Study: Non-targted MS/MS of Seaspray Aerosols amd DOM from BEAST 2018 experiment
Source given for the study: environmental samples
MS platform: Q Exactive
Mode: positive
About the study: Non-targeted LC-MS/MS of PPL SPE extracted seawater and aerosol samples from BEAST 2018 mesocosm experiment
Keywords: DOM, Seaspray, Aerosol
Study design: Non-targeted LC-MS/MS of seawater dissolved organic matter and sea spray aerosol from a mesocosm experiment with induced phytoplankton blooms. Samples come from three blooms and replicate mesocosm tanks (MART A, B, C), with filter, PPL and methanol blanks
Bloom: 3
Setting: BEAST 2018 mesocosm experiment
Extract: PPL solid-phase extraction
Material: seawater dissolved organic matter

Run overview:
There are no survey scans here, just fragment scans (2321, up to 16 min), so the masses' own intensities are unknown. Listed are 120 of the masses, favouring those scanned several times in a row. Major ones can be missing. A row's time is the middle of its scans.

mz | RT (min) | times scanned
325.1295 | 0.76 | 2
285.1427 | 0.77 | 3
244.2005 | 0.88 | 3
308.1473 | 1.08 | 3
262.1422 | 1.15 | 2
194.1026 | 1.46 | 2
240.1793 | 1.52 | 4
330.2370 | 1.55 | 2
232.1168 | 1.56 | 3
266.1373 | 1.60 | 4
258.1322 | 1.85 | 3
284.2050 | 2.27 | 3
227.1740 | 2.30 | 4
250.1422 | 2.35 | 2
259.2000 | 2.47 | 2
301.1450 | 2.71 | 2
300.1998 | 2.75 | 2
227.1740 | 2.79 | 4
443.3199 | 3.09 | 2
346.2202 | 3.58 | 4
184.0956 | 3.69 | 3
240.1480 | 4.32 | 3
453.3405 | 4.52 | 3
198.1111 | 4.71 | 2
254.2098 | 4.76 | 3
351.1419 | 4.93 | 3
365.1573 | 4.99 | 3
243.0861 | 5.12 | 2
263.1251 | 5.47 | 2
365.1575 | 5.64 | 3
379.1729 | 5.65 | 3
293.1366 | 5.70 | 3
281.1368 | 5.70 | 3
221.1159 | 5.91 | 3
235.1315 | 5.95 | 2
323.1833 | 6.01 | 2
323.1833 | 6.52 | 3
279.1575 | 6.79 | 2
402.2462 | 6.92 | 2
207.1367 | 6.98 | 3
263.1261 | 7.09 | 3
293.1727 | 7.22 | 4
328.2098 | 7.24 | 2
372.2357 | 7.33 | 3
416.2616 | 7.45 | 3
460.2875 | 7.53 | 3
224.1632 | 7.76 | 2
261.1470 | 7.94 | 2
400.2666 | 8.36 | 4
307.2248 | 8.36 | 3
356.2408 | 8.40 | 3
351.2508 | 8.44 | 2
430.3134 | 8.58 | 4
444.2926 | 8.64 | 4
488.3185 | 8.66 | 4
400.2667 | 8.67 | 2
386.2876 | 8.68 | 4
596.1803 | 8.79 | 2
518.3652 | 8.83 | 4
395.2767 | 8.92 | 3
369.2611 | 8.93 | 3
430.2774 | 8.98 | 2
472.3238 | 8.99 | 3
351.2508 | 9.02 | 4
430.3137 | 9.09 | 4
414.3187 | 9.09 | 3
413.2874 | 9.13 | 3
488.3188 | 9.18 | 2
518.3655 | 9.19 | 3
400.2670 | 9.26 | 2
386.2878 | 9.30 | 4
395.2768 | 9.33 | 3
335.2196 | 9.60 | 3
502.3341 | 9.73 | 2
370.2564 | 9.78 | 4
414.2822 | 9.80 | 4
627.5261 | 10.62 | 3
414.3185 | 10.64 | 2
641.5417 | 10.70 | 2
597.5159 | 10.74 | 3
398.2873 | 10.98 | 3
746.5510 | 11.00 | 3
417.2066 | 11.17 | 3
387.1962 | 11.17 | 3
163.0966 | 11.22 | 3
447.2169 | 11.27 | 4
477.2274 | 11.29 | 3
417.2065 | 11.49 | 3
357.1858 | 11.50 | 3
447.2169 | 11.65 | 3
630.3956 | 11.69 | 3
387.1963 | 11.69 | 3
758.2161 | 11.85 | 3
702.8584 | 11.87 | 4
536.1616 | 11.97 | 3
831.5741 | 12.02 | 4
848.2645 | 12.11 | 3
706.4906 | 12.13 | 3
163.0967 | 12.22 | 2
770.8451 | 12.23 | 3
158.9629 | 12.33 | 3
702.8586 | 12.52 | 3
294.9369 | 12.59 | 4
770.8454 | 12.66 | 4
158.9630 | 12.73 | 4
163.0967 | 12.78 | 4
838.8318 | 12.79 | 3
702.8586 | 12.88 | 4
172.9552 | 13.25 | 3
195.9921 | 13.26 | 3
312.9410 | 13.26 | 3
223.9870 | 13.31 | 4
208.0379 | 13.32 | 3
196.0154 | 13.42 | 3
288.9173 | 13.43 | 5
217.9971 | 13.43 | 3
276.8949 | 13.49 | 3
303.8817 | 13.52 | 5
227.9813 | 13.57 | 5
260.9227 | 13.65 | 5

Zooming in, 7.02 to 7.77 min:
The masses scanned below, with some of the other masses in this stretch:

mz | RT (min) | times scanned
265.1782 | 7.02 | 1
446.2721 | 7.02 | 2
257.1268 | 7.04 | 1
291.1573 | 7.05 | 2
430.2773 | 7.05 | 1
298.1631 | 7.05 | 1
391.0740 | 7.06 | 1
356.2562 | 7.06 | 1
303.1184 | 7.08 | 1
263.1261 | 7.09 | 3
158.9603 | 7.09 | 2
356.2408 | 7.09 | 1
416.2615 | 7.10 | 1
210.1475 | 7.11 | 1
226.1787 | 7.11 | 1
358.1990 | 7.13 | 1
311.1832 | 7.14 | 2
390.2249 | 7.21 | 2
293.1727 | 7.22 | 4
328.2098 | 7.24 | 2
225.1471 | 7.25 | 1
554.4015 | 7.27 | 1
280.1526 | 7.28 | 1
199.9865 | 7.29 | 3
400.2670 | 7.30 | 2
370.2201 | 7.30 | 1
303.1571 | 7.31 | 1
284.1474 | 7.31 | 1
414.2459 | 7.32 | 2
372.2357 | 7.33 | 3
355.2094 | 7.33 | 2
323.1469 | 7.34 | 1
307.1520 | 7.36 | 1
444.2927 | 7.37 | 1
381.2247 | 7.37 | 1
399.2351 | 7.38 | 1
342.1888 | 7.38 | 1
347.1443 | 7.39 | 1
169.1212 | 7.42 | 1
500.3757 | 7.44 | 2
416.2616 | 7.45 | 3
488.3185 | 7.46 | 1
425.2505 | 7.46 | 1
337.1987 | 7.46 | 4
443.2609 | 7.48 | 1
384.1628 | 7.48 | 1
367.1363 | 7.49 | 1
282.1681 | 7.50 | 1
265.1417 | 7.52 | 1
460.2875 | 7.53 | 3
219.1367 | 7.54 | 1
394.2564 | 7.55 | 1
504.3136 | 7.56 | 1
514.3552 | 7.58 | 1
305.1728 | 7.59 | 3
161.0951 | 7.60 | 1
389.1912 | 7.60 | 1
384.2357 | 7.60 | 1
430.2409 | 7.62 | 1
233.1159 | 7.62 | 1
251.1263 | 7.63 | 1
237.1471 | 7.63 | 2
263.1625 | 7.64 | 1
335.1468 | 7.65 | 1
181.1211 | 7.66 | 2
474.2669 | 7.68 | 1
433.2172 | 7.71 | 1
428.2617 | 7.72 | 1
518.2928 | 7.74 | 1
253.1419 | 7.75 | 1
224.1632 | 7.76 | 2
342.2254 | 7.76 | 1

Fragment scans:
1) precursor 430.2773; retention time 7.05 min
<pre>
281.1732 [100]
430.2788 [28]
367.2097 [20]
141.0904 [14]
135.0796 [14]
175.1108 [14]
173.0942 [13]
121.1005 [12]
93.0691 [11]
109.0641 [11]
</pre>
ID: Ion formula probably C22H40NO7+. A better scan would help confirm this.
Fragment ions:
- 93.0691 C7H9+
- 109.0641 C7H9O+
- 121.1005 C9H13+
- 135.0796 C9H11O+
- 141.0904 C8H13O2+
- 173.0942 C12H13O+
- 175.1108 C12H15O+
- 281.1732 C16H25O4+
- 367.2097 C20H31O6+
- 430.2788 precursor

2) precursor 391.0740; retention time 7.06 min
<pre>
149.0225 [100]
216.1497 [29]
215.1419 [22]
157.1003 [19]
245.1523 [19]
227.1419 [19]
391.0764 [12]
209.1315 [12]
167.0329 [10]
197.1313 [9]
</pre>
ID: Tentative formulas, best first: C19H20O5PS+, score 0.55; C20H20ClO4S+, score 0.40. Assuming C19H20O5PS+: fragments: 227.1419 C16H19O+, 209.1315 C16H17+, 197.1313 C15H17+, 157.1003 C12H13+. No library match.

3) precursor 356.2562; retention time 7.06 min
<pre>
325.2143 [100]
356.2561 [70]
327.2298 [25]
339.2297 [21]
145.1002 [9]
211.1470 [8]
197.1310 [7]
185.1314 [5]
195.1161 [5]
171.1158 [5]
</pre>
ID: Ion formula probably C23H34NO2+. A better scan would help confirm this.
Fragment ions:
- 145.1002 C11H13+
- 171.1158 C13H15+
- 185.1314 C14H17+
- 195.1161 C15H15+
- 197.1310 C15H17+
- 211.1470 C16H19+
- 325.2143 C22H29O2+
- 327.2298 C22H31O2+
- 339.2297 C23H31O2+
- 356.2561 precursor

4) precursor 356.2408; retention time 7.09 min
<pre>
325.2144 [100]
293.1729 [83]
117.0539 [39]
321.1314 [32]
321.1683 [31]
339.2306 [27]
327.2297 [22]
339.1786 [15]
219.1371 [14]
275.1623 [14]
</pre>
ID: Low-mass fragments fit 117.0539 C5H9O3+. No confident formula. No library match.

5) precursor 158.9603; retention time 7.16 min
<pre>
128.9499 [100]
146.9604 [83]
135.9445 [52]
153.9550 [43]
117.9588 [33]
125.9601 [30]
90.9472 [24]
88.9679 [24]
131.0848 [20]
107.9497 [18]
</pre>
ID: Reads as inorganic or metal-containing ion.

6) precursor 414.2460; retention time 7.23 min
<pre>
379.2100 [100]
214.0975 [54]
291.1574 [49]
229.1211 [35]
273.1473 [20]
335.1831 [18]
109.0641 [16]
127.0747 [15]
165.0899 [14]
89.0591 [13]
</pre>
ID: Ion formula probably C21H36NO7+.
Fragment ions:
- 89.0591 C4H9O2+
- 109.0641 C7H9O+
- 127.0747 C7H11O2+
- 165.0899 C10H13O2+
- 214.0975 C14H14O2+•
- 335.1831 C19H27O5+
- 379.2100 C21H31O6+

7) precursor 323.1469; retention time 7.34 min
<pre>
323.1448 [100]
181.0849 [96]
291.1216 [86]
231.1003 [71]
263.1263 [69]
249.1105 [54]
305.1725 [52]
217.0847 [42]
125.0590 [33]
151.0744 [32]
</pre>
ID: Losses from the precursor: CH4O to 291.1216, C2H4O2 to 263.1263. Tentative formulas, best first: C17H23O6+, score 0.89. The first would be C17H22O6 as [M+H]+. Assuming C17H23O6+: assigned ions: 291.1216 C16H19O5+, 263.1263 C15H19O4+, 249.1105 C14H17O4+, 231.1003 C14H15O3+, 217.0847 C13H13O3+, 181.0849 C10H13O3+, 151.0744 C9H11O2+, 125.0590 C7H9O2+. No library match.

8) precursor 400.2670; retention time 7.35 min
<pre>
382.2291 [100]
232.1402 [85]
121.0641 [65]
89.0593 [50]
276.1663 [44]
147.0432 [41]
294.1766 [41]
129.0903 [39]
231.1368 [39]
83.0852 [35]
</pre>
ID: Ion formula probably C21H38NO6+. Some main peaks are unassigned, so the spectrum may be mixed.

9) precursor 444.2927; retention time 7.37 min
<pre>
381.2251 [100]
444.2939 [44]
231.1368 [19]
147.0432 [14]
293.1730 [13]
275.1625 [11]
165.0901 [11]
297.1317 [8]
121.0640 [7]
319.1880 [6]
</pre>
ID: Ion formula probably C23H42NO7+. This spectrum alone may not be enough to confirm it.
Fragment ions:
- 121.0640 C8H9O+
- 147.0432 C9H7O2+
- 165.0901 C10H13O2+
- 231.1368 C15H19O2+
- 381.2251 C21H33O6+
- 444.2939 precursor

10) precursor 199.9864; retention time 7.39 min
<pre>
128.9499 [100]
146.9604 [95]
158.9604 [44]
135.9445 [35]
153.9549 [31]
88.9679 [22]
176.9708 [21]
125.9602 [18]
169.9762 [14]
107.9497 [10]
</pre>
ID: Reads as inorganic or metal-containing ion.

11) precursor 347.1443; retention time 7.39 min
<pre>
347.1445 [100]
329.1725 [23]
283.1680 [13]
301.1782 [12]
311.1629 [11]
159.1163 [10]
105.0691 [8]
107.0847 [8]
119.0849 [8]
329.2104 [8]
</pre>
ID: C17H24NaO6+; most likely C17H24O6 as [M+Na]+. No structure assigned. Another ion of the same compound would help confirm this.
Fragment ions:
- 105.0691 C8H9+
- 107.0847 C8H11+
- 119.0849 C9H11+
- 159.1163 C12H15+
- 347.1445 precursor

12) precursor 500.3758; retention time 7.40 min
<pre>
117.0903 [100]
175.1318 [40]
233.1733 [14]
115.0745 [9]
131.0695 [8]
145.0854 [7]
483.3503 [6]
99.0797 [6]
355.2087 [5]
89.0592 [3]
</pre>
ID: Likely PPG (8), CC(O)COC(C)COC(C)COC(C)COC(C)COC(C)COC(C)COC(C)CO (C24H50O9, [M+NH4]+). Likely class: Organooxygen compounds.
Chance of each structure for C24H50O9 [M+NH4]+:
- PPG (8), CC(O)COC(C)COC(C)COC(C)COC(C)COC(C)COC(C)COC(C)CO, p=76%
- OCCCOCCCOCCCOCCCOCCCOCCCOCCCOCCCO, p=5%
- CC(O)COC(C)COC(C)COC(C)COCC(C)OCC(C)OCC(C)OCC(C)O, p=4%
- other, p=15%
Fragment ions:
- 99.0797 C6H11O+
- 115.0745 C6H11O2+
- 117.0903 C6H13O2+
- 131.0695 C6H11O3+
- 145.0854 C7H13O3+
- 175.1318 C9H19O3+
- 233.1733 C12H25O4+
- 483.3503 C24H51O9+

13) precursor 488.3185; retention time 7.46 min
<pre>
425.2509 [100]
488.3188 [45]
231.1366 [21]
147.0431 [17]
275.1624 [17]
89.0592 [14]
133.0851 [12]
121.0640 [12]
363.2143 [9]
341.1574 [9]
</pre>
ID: C25H46NO8+; most likely C25H42O8 as [M+NH4]+. No structure assigned. A better scan would help confirm this.
Fragment ions:
- 89.0592 C4H9O2+
- 121.0640 C8H9O+
- 133.0851 C6H13O3+
- 147.0431 C9H7O2+
- 231.1366 C15H19O2+
- 425.2509 C23H37O7+
- 488.3188 precursor

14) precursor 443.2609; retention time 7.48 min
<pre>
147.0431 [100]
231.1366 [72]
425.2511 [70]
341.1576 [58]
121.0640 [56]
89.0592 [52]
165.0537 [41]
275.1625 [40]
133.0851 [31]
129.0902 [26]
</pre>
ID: Composition C23H39O8+; not identified further. Likely class: Organooxygen compounds.
Fragment ions:
- 89.0592 C4H9O2+
- 121.0640 C8H9O+
- 129.0902 C7H13O2+
- 133.0851 C6H13O3+
- 147.0431 C9H7O2+
- 165.0537 C9H9O3+
- 231.1366 C15H19O2+
- 341.1576 C17H25O7+
- 425.2511 C23H37O7+

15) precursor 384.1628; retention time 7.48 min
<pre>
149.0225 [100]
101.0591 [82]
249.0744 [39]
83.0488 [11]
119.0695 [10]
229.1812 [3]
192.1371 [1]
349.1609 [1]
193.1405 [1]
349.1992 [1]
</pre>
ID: C18H26NO8+; most likely C18H22O8 as [M+NH4]+. No structure assigned.
Chance of each structure for C18H22O8 [M+NH4]+:
- 5-[2-(4-carboxybutoxycarbonyl)benzoyl]oxypentanoic acid, O=C(O)CCCCOC(=O)c1ccccc1C(=O)OCCCCC(=O)O, p=40%
- bis(5-hydroxypentanoyl) benzene-1,2-dicarboxylate, O=C(CCCCO)OC(=O)c1ccccc1C(=O)OC(=O)CCCCO, p=5%
- 2-[2-(1-carboxybutoxycarbonyl)benzoyl]oxypentanoic acid, CCCC(OC(=O)c1ccccc1C(=O)OC(CCC)C(=O)O)C(=O)O, p=4%
- other, p=51%
Fragment ions:
- 83.0488 C5H7O+
- 101.0591 C5H9O2+
- 119.0695 C5H11O3+
- 149.0225 C8H5O3+
- 249.0744 C13H13O5+

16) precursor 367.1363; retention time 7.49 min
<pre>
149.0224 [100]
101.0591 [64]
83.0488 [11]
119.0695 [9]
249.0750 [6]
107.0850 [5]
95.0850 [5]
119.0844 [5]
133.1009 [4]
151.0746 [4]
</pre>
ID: Elutes with scan 15, and the two masses fit one molecule, C18H22O8, as [M+NH4]+ there and [M+H]+ here. So this ion is probably C18H23O8+.
Chance of each structure for C18H22O8 [M+H]+:
- 5-[2-(4-carboxybutoxycarbonyl)benzoyl]oxypentanoic acid, O=C(O)CCCCOC(=O)c1ccccc1C(=O)OCCCCC(=O)O, p=16%
- other, p=84%
Fragment ions:
- 83.0488 C5H7O+
- 95.0850 C7H11+
- 101.0591 C5H9O2+
- 107.0850 C8H11+
- 119.0695 C5H11O3+
- 119.0844 C9H11+
- 133.1009 C10H13+
- 149.0224 C8H5O3+
- 249.0750 C13H13O5+

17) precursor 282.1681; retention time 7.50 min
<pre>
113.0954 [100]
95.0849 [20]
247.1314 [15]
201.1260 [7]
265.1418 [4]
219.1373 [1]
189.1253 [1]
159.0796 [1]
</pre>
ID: Composition C15H24NO4+; not identified further.
Fragment ions:
- 95.0849 C7H11+
- 113.0954 C7H13O+
- 201.1260 C14H17O+
- 247.1314 C15H19O3+
- 265.1418 C15H21O4+

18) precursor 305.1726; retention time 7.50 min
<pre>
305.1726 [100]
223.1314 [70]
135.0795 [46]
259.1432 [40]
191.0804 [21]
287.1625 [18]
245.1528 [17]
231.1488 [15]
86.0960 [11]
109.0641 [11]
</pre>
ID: Losses from the precursor: H2O to 287.1625, C2H4O2 to 245.1528. Low-mass fragments fit 135.0795 C9H11O+, 109.0641 C7H9O+, 86.0960 C5H12N+. No confident formula. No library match.

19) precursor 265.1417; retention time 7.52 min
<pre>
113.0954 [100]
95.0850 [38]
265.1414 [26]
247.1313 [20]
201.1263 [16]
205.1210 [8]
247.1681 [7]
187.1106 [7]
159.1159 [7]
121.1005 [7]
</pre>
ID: Composition C15H21O4+; not identified further.
Fragment ions:
- 95.0850 C7H11+
- 113.0954 C7H13O+
- 121.1005 C9H13+
- 159.1159 C12H15+
- 187.1106 C13H15O+
- 201.1263 C14H17O+
- 205.1210 C13H17O2+
- 247.1313 C15H19O3+
- 265.1414 precursor

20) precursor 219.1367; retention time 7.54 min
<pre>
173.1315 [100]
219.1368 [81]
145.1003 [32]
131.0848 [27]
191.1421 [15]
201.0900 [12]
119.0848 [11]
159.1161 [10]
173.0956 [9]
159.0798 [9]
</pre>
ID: Composition C14H19O2+; not identified further.
Fragment ions:
- 119.0848 C9H11+
- 131.0848 C10H11+
- 145.1003 C11H13+
- 159.0798 C11H11O+
- 159.1161 C12H15+
- 173.0956 C12H13O+
- 173.1315 C13H17+
- 191.1421 C13H19O+
- 219.1368 precursor

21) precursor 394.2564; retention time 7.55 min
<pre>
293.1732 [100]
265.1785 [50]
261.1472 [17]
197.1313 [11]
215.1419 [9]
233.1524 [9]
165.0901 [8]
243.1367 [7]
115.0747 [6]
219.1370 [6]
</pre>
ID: The ion is best explained as C22H36NO5+.
Fragment ions:
- 115.0747 C6H11O2+
- 165.0901 C10H13O2+
- 197.1313 C15H17+
- 215.1419 C15H19O+
- 219.1370 C14H19O2+
- 233.1524 C15H21O2+
- 261.1472 C16H21O3+
- 265.1785 C16H25O3+
- 293.1732 C17H25O4+

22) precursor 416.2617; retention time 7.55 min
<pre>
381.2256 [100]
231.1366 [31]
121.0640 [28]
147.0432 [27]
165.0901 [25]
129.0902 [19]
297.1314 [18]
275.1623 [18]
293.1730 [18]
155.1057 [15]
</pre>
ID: C21H38NO7+; most likely C21H34O7 as [M+NH4]+. No structure assigned. Likely class: Organooxygen compounds.
Fragment ions:
- 121.0640 C8H9O+
- 129.0902 C7H13O2+
- 147.0432 C9H7O2+
- 155.1057 C9H15O2+
- 165.0901 C10H13O2+
- 381.2256 C21H33O6+

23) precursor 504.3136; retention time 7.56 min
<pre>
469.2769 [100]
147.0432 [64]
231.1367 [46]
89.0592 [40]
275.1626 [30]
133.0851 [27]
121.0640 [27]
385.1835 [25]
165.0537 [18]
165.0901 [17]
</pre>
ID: C25H46NO9+; most likely C25H42O9 as [M+NH4]+. No structure assigned.
Fragment ions:
- 89.0592 C4H9O2+
- 121.0640 C8H9O+
- 133.0851 C6H13O3+
- 147.0432 C9H7O2+
- 165.0537 C9H9O3+
- 165.0901 C10H13O2+
- 231.1367 C15H19O2+
- 275.1626 C17H23O3+
- 469.2769 C25H41O8+

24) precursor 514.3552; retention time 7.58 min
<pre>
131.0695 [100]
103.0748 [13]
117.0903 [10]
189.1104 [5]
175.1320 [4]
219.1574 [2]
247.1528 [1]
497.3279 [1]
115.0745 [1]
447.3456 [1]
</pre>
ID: C24H52NO10+; most likely C24H48O10 as [M+NH4]+. No structure assigned. Likely class: Organooxygen compounds.
Chance of each structure for C24H48O10 [M+NH4]+:
- CC(O)COC(C)COC(C)COC(C)COC(C)COC(C)COC(C)COC(C)C(=O)O (in silico), p=13%
- CC(O)COC(C)COC(C)COC(C)COC(C)COC(C)COC(C)COCCC(=O)O, p=10%
- CC(O)COC(C)COC(C)COC(C)C(=O)OC(C)COC(C)COC(C)COC(C)CO, p=4%
- other, p=73%
Fragment ions:
- 103.0748 C5H11O2+
- 117.0903 C6H13O2+
- 131.0695 C6H11O3+
- 175.1320 C9H19O3+
- 189.1104 C9H17O4+

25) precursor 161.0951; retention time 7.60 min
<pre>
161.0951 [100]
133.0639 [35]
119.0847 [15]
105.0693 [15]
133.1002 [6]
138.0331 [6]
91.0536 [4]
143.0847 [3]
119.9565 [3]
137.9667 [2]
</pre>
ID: Composition C11H13O+; not identified further.
Fragment ions:
- 91.0536 C7H7+
- 105.0693 C8H9+
- 119.0847 C9H11+
- 133.0639 C9H9O+
- 133.1002 C10H13+
- 143.0847 C11H11+
- 161.0951 precursor

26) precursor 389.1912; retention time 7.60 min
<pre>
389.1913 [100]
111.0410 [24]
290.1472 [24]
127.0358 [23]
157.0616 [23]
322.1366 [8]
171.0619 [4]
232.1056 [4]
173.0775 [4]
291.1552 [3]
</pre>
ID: C20H30NaO6+; most likely C20H30O6 as [M+Na]+. No structure assigned. Another ion of the same compound would help confirm this.
Fragment ions:
- 111.0410 C4H8NaO2+
- 127.0358 C4H8NaO3+
- 157.0616 C9H10NaO+
- 171.0619 C6H12NaO4+
- 173.0775 C6H14NaO4+
- 232.1056 C12H17NaO3+•
- 290.1472 C15H23NaO4+•
- 291.1552 C15H24NaO4+
- 322.1366 C15H23NaO6+•
- 389.1913 precursor

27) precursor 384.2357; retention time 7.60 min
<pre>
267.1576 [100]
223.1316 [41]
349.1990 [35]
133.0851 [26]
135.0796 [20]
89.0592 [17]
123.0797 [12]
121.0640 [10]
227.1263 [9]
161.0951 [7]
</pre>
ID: Comes out with scan 26, and together they fit one molecule, C20H30O6, as [M+Na]+ there and [M+NH4]+ here. The ion is then C20H34NO6+.
Fragment ions:
- 89.0592 C4H9O2+
- 121.0640 C8H9O+
- 123.0797 C8H11O+
- 133.0851 C6H13O3+
- 135.0796 C9H11O+
- 161.0951 C11H13O+
- 223.1316 C13H19O3+
- 227.1263 C12H19O4+
- 267.1576 C15H23O4+
- 349.1990 C20H29O5+

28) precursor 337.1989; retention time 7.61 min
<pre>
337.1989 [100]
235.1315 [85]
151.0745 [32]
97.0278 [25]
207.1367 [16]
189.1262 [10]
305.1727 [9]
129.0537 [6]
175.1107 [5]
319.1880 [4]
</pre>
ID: C19H29O5+; most likely C19H28O5 as [M+H]+. No structure assigned.
Fragment ions:
- 97.0278 C5H5O2+
- 129.0537 C6H9O3+
- 151.0745 C9H11O2+
- 175.1107 C12H15O+
- 189.1262 C13H17O+
- 207.1367 C13H19O2+
- 235.1315 C14H19O3+
- 305.1727 C18H25O4+
- 319.1880 C19H27O4+
- 337.1989 precursor

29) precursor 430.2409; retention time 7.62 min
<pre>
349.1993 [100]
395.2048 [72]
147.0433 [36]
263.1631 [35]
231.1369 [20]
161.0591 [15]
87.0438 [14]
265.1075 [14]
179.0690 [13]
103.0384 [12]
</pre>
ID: C21H36NO8+; most likely C21H32O8 as [M+NH4]+. No structure assigned.
Fragment ions:
- 87.0438 C4H7O2+
- 103.0384 C4H7O3+
- 147.0433 C9H7O2+
- 161.0591 C10H9O2+
- 179.0690 C10H11O3+
- 231.1369 C15H19O2+
- 263.1631 C16H23O3+
- 349.1993 C20H29O5+
- 395.2048 C21H31O7+

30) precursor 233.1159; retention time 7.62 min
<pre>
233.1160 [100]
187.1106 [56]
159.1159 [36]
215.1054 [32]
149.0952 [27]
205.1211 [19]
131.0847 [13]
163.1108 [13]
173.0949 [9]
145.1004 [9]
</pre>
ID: Level 3: related to the [M+H]+ ion of Terrecyclic Acid, C=C1C(=O)CC2C3CCC(C(=O)O)C12CC3(C)C, with -CH4 (-16.0313 Da). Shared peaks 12, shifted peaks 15. That gives C14H16O3 ([M+H]+). Treat the relationship as a lead only.
Fragment ions:
- 131.0847 C10H11+
- 145.1004 C11H13+
- 159.1159 C12H15+
- 173.0949 C12H13O+
- 187.1106 C13H15O+
- 205.1211 C13H17O2+
- 215.1054 C14H15O2+
- 233.1160 precursor

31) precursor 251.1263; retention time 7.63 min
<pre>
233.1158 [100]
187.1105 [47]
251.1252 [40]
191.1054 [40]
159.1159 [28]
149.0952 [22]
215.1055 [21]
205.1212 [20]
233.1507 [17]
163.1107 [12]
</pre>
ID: C14H19O4+; most likely C14H18O4 as [M+H]+. No structure assigned.
Fragment ions:
- 149.0952 C10H13O+
- 159.1159 C12H15+
- 163.1107 C11H15O+
- 187.1105 C13H15O+
- 191.1054 C12H15O2+
- 205.1212 C13H17O2+
- 215.1055 C14H15O2+
- 233.1158 C14H17O3+
- 251.1252 precursor

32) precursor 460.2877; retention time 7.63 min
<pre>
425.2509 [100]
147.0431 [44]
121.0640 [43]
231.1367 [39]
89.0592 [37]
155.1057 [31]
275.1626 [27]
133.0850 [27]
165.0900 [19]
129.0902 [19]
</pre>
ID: C23H42NO8+; most likely C23H38O8 as [M+NH4]+. No structure assigned. Likely class: Organooxygen compounds.
Fragment ions:
- 89.0592 C4H9O2+
- 121.0640 C8H9O+
- 129.0902 C7H13O2+
- 133.0850 C6H13O3+
- 147.0431 C9H7O2+
- 155.1057 C9H15O2+
- 165.0900 C10H13O2+
- 231.1367 C15H19O2+
- 425.2509 C23H37O7+

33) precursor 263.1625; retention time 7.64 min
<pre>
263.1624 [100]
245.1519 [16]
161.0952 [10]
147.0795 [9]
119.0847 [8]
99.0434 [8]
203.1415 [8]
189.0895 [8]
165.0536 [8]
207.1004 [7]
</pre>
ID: Composition C16H23O3+; not identified further.
Fragment ions:
- 99.0434 C5H7O2+
- 119.0847 C9H11+
- 147.0795 C10H11O+
- 161.0952 C11H13O+
- 165.0536 C9H9O3+
- 189.0895 C12H13O2+
- 203.1415 C14H19O+
- 207.1004 C12H15O3+
- 245.1519 C16H21O2+
- 263.1624 precursor

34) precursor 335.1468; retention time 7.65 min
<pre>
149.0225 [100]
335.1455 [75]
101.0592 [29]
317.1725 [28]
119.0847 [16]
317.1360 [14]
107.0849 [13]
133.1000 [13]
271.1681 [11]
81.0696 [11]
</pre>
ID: Composition C18H23O6+; not identified further.
Fragment ions:
- 81.0696 C6H9+
- 101.0592 C5H9O2+
- 107.0849 C8H11+
- 119.0847 C9H11+
- 133.1000 C10H13+
- 149.0225 C8H5O3+
- 317.1360 C18H21O5+
- 335.1455 precursor

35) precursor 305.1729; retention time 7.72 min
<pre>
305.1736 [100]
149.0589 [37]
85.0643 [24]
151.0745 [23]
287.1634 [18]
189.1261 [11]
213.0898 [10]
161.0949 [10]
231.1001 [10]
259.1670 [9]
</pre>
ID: Composition C18H25O4+; not identified further.
Fragment ions:
- 85.0643 C5H9O+
- 149.0589 C9H9O2+
- 151.0745 C9H11O2+
- 161.0949 C11H13O+
- 189.1261 C13H17O+
- 231.1001 C14H15O3+
- 259.1670 C17H23O2+
- 305.1736 precursor

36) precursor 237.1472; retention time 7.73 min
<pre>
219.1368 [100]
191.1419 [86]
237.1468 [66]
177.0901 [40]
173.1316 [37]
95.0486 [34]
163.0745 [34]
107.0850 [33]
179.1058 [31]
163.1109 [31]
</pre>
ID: C14H21O3+; most likely C14H20O3 as [M+H]+. No structure assigned.
Fragment ions:
- 95.0486 C6H7O+
- 107.0850 C8H11+
- 163.0745 C10H11O2+
- 163.1109 C11H15O+
- 173.1316 C13H17+
- 177.0901 C11H13O2+
- 179.1058 C11H15O2+
- 191.1419 C13H19O+
- 219.1368 C14H19O2+
- 237.1468 precursor

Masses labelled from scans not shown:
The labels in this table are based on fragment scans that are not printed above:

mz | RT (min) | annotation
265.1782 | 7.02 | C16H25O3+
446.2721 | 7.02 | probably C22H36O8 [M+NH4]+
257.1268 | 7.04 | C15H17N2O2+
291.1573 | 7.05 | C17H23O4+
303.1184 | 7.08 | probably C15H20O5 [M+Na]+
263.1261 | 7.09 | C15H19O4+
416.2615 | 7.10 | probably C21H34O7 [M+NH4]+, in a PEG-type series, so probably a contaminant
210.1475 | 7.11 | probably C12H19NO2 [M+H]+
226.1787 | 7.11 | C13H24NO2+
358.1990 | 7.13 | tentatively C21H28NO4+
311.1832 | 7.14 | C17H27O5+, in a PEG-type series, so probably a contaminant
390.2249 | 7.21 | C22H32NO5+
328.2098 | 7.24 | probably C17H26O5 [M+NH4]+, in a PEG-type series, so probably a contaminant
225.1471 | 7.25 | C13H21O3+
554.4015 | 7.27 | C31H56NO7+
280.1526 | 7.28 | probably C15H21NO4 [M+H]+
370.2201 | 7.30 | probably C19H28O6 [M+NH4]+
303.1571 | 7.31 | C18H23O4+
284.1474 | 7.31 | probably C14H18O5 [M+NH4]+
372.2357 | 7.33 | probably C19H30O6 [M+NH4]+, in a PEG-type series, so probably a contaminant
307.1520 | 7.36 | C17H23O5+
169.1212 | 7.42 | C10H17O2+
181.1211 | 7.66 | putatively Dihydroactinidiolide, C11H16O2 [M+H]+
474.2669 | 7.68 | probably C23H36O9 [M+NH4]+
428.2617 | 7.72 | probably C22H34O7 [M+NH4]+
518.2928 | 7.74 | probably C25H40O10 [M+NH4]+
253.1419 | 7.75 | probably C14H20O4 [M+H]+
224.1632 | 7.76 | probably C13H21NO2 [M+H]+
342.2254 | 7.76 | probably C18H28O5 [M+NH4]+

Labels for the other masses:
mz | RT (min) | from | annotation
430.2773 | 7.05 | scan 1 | tentatively C22H40NO7+
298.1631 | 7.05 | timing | probably [M+NH4]+ of the molecule that gives 303.1184 (C15H20O5)
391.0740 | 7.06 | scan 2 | unknown
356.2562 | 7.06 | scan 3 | tentatively C23H34NO2+
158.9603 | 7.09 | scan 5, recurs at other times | probably an inorganic or metal-containing ion (perhaps background, or a peak's tail)
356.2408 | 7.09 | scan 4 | unknown
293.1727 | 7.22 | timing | probably [M+H-H2O]+ of the molecule that gives 328.2098 (C17H26O5), in a PEG-type series, so probably a contaminant
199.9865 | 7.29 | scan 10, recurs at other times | probably an inorganic or metal-containing ion (perhaps background, or a peak's tail)
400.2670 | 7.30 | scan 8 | tentatively C21H38NO6+ (the spectrum may be mixed)
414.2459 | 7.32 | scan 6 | tentatively C21H36NO7+
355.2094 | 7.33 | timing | probably [M+H]+ of the molecule that gives 372.2357 (C19H30O6), in a PEG-type series, so probably a contaminant
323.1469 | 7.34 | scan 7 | unknown
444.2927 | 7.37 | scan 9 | tentatively C23H42NO7+
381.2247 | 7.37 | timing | probably [M+H-H2O]+ of the molecule that gives 416.2616 (C21H34O7), in a PEG-type series, so probably a contaminant
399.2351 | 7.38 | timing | probably [M+H]+ of the molecule that gives 416.2616 (C21H34O7), in a PEG-type series, so probably a contaminant
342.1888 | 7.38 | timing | probably [M+NH4]+ of the molecule that gives 347.1443 (C17H24O6)
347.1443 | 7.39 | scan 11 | probably C17H24O6 [M+Na]+
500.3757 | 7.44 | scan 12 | likely PPG (8), C24H50O9 [M+NH4]+, usually a lab contaminant
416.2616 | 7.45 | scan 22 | probably C21H34O7 [M+NH4]+, in a PEG-type series, so probably a contaminant
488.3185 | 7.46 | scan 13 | probably C25H42O8 [M+NH4]+
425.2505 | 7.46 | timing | probably [M+H-H2O]+ of the molecule that gives 460.2875 (C23H38O8), in a PEG-type series, so probably a contaminant
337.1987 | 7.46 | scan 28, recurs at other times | probably C19H28O5 [M+H]+ (perhaps background, or a peak's tail)
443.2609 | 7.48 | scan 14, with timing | probably [M+H]+ of the molecule that gives 460.2875 (C23H38O8), in a PEG-type series, so probably a contaminant
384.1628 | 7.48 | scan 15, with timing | probably [M+NH4]+ of the molecule that gives 367.1363 (C18H22O8)
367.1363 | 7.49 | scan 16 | probably C18H22O8 [M+H]+
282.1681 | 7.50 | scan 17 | C15H24NO4+
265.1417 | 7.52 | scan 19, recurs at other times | C15H21O4+ (perhaps background, or a peak's tail)
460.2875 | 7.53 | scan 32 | probably C23H38O8 [M+NH4]+, in a PEG-type series, so probably a contaminant
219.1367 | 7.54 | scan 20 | C14H19O2+
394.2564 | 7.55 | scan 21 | C22H36NO5+
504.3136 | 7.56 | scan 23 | probably C25H42O9 [M+NH4]+, in a PEG-type series, so probably a contaminant
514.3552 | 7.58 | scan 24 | probably C24H48O10 [M+NH4]+
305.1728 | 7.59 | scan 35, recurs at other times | C18H25O4+ (perhaps background, or a peak's tail)
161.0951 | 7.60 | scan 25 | C11H13O+
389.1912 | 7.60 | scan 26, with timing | probably [M+Na]+ of the molecule that gives 384.2357 (C20H30O6)
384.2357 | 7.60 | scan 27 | probably C20H30O6 [M+NH4]+
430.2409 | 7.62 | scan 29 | probably C21H32O8 [M+NH4]+
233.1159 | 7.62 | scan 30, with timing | probably [M+H-H2O]+ of the molecule that gives 251.1263 (C14H18O4)
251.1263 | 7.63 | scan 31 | probably C14H18O4 [M+H]+
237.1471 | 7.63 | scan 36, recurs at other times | probably C14H20O3 [M+H]+ (perhaps background, or a peak's tail)
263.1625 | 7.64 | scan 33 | C16H23O3+
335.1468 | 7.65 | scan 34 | C18H23O6+
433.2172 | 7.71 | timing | probably [M+Na]+ of the molecule that gives 428.2617 (C22H34O7)

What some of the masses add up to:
- At 7.08 min, 2 masses probably come from one molecule, C15H20O5: 303.1184 [M+Na]+ and 298.1631 [M+NH4]+.
- At 7.24 min, 2 masses probably come from one molecule, C17H26O5, in a PEG-type series, so probably a contaminant: 328.2098 [M+NH4]+ and 293.1727 [M+H-H2O]+.
- At 7.33 min, 2 masses probably come from one molecule, C19H30O6, in a PEG-type series, so probably a contaminant: 372.2357 [M+NH4]+ and 355.2094 [M+H]+.
- At 7.39 min, 2 masses probably come from one molecule, C17H24O6: 347.1443 [M+Na]+ and 342.1888 [M+NH4]+.
- At 7.45 min, 3 masses probably come from one molecule, C21H34O7, in a PEG-type series, so probably a contaminant: 416.2616 [M+NH4]+, 399.2351 [M+H]+ and 381.2247 [M+H-H2O]+.
- At 7.49 min, 2 masses probably come from one molecule, C18H22O8: 367.1363 [M+H]+ and 384.1628 [M+NH4]+.
- At 7.53 min, 3 masses probably come from one molecule, C23H38O8, in a PEG-type series, so probably a contaminant: 460.2875 [M+NH4]+, 443.2609 [M+H]+ and 425.2505 [M+H-H2O]+.
- At 7.60 min, 2 masses probably come from one molecule, C20H30O6: 384.2357 [M+NH4]+ and 389.1912 [M+Na]+.
- At 7.63 min, 2 masses probably come from one molecule, C14H18O4: 251.1263 [M+H]+ and 233.1159 [M+H-H2O]+.
- At 7.72 min, 2 masses probably come from one molecule, C22H34O7: 428.2617 [M+NH4]+ and 433.2172 [M+Na]+.